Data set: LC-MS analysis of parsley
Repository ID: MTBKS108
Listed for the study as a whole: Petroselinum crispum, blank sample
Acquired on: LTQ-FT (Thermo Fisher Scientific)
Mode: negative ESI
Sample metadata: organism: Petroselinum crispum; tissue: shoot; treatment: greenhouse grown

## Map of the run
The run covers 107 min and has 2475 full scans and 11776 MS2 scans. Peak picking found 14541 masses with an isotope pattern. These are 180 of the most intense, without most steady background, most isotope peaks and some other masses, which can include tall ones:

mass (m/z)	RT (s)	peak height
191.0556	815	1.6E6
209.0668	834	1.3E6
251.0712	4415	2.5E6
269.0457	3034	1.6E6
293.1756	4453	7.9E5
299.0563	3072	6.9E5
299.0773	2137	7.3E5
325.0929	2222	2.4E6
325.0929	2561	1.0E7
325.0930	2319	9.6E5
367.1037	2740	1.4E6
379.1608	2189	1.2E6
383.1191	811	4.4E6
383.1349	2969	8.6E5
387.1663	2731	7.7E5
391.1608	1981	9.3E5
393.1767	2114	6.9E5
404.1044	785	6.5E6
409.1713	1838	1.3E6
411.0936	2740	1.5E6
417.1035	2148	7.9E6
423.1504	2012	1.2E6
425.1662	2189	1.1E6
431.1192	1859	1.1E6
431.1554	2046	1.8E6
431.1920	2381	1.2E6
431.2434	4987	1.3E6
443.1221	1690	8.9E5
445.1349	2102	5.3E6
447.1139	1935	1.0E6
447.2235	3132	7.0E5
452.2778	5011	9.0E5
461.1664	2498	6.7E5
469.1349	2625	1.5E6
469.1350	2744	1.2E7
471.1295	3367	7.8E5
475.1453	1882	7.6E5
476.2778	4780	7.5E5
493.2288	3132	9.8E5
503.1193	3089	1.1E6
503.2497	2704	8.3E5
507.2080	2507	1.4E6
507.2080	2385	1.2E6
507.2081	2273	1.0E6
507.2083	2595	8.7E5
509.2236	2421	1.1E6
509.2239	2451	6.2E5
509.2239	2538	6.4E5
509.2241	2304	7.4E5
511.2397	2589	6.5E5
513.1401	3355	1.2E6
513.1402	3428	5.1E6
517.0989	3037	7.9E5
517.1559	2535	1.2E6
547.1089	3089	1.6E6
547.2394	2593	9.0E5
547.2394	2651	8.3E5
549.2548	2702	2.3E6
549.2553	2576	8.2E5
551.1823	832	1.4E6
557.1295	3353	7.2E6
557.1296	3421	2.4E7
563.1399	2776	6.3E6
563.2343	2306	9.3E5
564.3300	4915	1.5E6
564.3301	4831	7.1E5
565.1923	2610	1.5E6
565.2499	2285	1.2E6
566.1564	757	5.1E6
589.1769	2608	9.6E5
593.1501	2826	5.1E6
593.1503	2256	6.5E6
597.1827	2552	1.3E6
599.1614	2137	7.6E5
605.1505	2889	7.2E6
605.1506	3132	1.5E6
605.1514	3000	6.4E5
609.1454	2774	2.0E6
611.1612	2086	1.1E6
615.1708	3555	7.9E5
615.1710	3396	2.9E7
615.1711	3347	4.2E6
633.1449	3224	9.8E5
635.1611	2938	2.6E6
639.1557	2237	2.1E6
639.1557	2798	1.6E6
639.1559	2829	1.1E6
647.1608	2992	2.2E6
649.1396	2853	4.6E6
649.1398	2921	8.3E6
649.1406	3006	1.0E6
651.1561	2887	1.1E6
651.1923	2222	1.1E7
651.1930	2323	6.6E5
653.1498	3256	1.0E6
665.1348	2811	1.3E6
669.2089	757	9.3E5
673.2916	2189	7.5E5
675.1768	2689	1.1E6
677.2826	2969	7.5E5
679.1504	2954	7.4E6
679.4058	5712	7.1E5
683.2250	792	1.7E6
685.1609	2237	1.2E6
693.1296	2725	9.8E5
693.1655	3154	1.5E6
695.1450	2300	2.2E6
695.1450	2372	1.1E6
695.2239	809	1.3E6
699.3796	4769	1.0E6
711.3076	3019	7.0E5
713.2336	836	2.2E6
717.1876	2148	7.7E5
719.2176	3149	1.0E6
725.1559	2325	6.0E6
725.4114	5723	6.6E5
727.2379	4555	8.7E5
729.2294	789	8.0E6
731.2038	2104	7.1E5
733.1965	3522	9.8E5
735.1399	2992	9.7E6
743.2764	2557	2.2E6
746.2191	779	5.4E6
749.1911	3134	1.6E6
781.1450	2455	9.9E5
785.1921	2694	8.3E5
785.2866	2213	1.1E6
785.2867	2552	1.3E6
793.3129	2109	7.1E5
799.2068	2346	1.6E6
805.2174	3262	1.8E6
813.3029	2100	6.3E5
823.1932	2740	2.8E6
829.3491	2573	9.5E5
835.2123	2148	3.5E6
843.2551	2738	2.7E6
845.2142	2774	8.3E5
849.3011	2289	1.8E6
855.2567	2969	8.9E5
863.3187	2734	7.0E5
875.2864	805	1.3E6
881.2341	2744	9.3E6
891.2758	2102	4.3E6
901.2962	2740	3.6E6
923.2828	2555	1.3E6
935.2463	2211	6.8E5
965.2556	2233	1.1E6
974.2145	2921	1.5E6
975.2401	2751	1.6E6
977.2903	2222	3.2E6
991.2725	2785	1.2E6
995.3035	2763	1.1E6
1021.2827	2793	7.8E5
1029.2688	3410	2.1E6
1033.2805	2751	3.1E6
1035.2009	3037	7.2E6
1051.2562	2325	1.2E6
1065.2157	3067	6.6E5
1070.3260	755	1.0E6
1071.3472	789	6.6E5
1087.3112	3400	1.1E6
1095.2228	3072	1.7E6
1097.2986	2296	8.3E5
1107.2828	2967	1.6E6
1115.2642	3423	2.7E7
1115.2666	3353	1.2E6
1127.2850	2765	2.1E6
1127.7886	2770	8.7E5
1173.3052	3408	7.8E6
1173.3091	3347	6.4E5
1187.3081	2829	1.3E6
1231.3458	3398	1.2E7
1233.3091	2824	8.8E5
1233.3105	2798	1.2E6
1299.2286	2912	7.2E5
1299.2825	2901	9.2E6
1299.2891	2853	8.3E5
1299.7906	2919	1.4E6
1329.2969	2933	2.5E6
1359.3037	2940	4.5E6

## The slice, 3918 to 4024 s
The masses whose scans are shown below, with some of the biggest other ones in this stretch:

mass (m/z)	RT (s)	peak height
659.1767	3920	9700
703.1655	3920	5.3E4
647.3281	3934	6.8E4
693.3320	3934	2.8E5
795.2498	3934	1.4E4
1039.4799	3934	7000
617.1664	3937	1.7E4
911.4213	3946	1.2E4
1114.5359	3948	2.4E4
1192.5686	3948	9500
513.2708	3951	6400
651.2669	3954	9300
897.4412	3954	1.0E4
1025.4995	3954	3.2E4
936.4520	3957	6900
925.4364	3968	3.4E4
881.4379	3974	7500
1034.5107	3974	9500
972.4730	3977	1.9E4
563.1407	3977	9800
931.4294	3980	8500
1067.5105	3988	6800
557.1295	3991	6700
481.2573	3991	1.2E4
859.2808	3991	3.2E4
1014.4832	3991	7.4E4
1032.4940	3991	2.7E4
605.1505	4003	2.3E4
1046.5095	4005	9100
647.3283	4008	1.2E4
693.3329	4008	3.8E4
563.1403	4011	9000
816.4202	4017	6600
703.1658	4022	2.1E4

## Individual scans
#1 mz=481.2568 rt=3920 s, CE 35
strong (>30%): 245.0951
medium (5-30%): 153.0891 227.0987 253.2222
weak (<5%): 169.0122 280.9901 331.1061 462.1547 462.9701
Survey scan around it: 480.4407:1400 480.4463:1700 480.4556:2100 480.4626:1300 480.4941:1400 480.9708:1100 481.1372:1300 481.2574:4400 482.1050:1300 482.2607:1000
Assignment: Best ion formula, uncertain: C22H42O9P-. The spectrum may be mixed.
Peak assignments: 245.0951 = C11H18O4P-

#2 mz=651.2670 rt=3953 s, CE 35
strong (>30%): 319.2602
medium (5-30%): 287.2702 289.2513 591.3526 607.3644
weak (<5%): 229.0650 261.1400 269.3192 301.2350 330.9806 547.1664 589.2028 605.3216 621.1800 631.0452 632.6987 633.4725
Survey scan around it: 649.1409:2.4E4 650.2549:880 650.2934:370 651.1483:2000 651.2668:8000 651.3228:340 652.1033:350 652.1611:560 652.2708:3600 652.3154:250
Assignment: Best ion formula, uncertain: C32H43O14-. This scan alone may not settle the call. Much of the strong signal is not assigned to this ion.

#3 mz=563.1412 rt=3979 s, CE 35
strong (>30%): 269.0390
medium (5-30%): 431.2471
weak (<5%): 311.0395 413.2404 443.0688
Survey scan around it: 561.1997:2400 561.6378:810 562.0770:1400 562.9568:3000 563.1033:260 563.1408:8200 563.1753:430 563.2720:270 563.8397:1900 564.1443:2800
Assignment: C26H27O14-; most likely C26H28O14 as [M-H]-. No structure assigned.
Possible structures for C26H28O14 [M-H]- (probability): Apiin, O=c1cc(-c2ccc(O)cc2)oc2cc(OC3OC(CO)C(O)C(O)C3OC3OCC(O)(CO)C3O)cc(O)c12 (0.26); O=c1cc(-c2ccc(O)cc2)oc2cc(OC3OC(CO)C(OC4OCC(O)(CO)C4O)C(O)C3O)cc(O)c12 (0.04); O=c1cc(-c2ccc(OC3OC(CO)C(OC4OC(CO)C(O)C4O)C(O)C3O)cc2)oc2cc(O)cc(O)c12 (0.04); lucidin 3-O-beta-primveroside, O=C1c2ccccc2C(=O)c2c1cc(OC1OC(COC3OCC(O)C(O)C3O)C(O)C(O)C1O)c(CO)c2O (0.04); O=c1cc(-c2ccc(O)cc2)oc2cc(OC3OC(CO)C(O)C(O)C3OC3OCC(O)C(O)C3O)cc(O)c12 (0.03); something else (0.59)

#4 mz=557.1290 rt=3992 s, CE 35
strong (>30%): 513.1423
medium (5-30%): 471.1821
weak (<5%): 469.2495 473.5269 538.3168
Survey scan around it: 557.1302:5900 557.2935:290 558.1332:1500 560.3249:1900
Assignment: Tentative formulas, best first: C27H25O13- 0.52. If right, neutral C27H26O13, [M-H]-.

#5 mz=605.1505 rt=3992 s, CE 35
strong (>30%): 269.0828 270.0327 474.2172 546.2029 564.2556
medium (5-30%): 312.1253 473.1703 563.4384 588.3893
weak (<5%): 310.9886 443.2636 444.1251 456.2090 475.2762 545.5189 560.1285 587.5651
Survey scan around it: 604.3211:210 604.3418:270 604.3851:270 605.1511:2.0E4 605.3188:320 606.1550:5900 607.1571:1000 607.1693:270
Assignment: Best ion formula, uncertain: C28H29O15-. Much of the strong signal is not assigned to this ion.

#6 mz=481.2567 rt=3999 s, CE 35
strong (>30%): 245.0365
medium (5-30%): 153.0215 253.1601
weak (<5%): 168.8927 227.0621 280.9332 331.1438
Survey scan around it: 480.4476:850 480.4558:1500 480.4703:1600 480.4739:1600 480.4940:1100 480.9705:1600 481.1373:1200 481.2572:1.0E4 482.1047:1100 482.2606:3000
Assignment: Tentatively the lipid LPG 16:1 (C22H43O9P, [M-H]-). This scan alone may not settle the call. The spectrum may be mixed.
Peak assignments: 253.1601 = C18H21O-; 245.0365 = C13H10O3P-

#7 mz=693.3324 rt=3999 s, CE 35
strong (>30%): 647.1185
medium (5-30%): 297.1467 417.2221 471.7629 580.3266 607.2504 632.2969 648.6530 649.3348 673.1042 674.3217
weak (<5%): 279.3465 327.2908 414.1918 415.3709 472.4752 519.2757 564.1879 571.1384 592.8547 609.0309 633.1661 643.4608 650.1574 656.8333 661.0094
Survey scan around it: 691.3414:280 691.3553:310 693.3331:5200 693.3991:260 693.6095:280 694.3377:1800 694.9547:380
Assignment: Best ion formula, uncertain: C32H53O16-. This scan alone may not settle the call. Much of the strong signal is not assigned to this ion.

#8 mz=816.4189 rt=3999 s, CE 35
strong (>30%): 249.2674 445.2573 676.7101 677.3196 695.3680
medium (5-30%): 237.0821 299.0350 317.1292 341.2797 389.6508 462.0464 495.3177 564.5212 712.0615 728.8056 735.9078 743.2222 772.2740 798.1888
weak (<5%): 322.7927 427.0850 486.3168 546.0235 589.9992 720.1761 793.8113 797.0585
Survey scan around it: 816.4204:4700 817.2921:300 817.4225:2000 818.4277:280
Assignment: Best ion formula, uncertain: C45H54N9O6-. Much of the strong signal is not assigned to this ion.

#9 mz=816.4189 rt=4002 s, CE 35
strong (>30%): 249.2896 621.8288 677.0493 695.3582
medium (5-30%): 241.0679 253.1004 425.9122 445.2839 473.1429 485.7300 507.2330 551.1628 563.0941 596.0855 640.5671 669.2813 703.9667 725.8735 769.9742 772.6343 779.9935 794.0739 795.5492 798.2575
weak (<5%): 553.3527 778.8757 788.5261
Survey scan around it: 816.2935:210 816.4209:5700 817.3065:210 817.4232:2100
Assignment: Best ion formula, uncertain: C45H54N9O6-. Much of the strong signal is not assigned to this ion.

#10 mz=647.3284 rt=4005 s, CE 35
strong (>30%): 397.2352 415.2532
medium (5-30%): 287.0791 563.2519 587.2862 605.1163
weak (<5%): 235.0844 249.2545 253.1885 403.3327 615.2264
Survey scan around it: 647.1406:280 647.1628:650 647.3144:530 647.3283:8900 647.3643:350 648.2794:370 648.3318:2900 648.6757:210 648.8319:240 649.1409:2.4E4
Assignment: Best ion formula, uncertain: C31H51O14-. Another ion of the same compound would help confirm this. Much of the strong signal is not assigned to this ion.

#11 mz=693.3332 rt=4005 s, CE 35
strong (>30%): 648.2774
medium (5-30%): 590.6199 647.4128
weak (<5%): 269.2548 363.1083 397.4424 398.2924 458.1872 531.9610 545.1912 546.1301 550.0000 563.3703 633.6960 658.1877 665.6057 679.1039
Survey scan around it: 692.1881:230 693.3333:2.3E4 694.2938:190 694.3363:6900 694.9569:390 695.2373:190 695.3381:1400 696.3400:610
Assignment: Best ion formula, uncertain: C32H53O16-. This scan alone may not settle the call. Much of the strong signal is not assigned to this ion.

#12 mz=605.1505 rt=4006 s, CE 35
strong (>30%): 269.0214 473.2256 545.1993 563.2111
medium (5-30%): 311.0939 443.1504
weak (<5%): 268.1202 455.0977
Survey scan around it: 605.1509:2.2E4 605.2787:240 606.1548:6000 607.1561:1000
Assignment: Composition C28H29O15-; not identified further. This scan alone may not settle the call. Much of the strong signal is not assigned to this ion.

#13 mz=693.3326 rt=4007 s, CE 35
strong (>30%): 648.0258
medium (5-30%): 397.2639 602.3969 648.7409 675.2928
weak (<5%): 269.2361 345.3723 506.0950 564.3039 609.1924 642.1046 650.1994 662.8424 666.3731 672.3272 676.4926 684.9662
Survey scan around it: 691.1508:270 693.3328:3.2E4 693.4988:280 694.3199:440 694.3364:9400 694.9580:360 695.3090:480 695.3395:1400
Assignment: Best ion formula, uncertain: C32H53O16-. This scan alone may not settle the call. Much of the strong signal is not assigned to this ion.

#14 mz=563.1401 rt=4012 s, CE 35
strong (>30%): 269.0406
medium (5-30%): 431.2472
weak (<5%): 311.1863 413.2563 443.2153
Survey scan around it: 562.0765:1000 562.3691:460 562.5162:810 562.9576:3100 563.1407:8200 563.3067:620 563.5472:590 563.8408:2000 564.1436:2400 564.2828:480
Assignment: C26H27O14-; most likely C26H28O14 as [M-H]-. No structure assigned.
Possible structures for C26H28O14 [M-H]- (probability): Apiin, O=c1cc(-c2ccc(O)cc2)oc2cc(OC3OC(CO)C(O)C(O)C3OC3OCC(O)(CO)C3O)cc(O)c12 (0.29); O=c1cc(-c2ccc(O)cc2)oc2cc(OC3OC(CO)C(OC4OCC(O)(CO)C4O)C(O)C3O)cc(O)c12 (0.07); O=c1cc(-c2ccc(OC3OC(CO)C(OC4OC(CO)C(O)C4O)C(O)C3O)cc2)oc2cc(O)cc(O)c12 (0.05); lucidin 3-O-beta-primveroside, O=C1c2ccccc2C(=O)c2c1cc(OC1OC(COC3OCC(O)C(O)C3O)C(O)C(O)C1O)c(CO)c2O (0.05); O=c1cc(-c2ccc(O)cc2)oc2cc(OC3OC(CO)C(O)C(O)C3OC3OCC(O)C(O)C3O)cc(O)c12 (0.04); something else (0.50)

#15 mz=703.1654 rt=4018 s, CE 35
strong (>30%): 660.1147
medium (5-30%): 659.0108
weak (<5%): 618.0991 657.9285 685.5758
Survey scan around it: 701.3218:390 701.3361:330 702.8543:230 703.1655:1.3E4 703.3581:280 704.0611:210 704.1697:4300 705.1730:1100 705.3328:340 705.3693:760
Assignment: Tentative formulas, best first: C36H31O15- 0.51. If right, neutral C36H32O15, [M-H]-.

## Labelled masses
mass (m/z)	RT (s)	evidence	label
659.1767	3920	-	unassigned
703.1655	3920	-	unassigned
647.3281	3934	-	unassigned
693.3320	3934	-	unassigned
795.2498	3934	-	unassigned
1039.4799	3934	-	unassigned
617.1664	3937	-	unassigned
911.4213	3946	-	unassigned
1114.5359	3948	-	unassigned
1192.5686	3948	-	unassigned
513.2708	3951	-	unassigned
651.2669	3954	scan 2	tentatively C32H43O14- (the spectrum may be mixed)
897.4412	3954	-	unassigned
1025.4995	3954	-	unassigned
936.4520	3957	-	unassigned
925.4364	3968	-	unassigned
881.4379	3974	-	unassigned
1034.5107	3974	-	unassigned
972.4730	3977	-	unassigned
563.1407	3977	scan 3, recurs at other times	probably C26H28O14 [M-H]- (perhaps background, or a peak's tail)
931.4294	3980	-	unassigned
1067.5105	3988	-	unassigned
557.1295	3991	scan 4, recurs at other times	unassigned (perhaps background, or a peak's tail)
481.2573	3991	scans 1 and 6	tentatively LPG 16:1, C22H43O9P [M-H]- (the spectrum may be mixed)
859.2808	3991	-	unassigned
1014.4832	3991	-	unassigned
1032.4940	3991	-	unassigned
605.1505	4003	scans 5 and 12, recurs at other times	tentatively C28H29O15- (the spectrum may be mixed) (perhaps background, or a peak's tail)
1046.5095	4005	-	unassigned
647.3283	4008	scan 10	tentatively C31H51O14- (the spectrum may be mixed)
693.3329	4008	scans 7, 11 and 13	tentatively C32H53O16- (the spectrum may be mixed)
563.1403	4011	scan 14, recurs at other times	probably C26H28O14 [M-H]- (perhaps background, or a peak's tail)
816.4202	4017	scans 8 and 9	tentatively C45H54N9O6- (the spectrum may be mixed)
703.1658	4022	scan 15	unassigned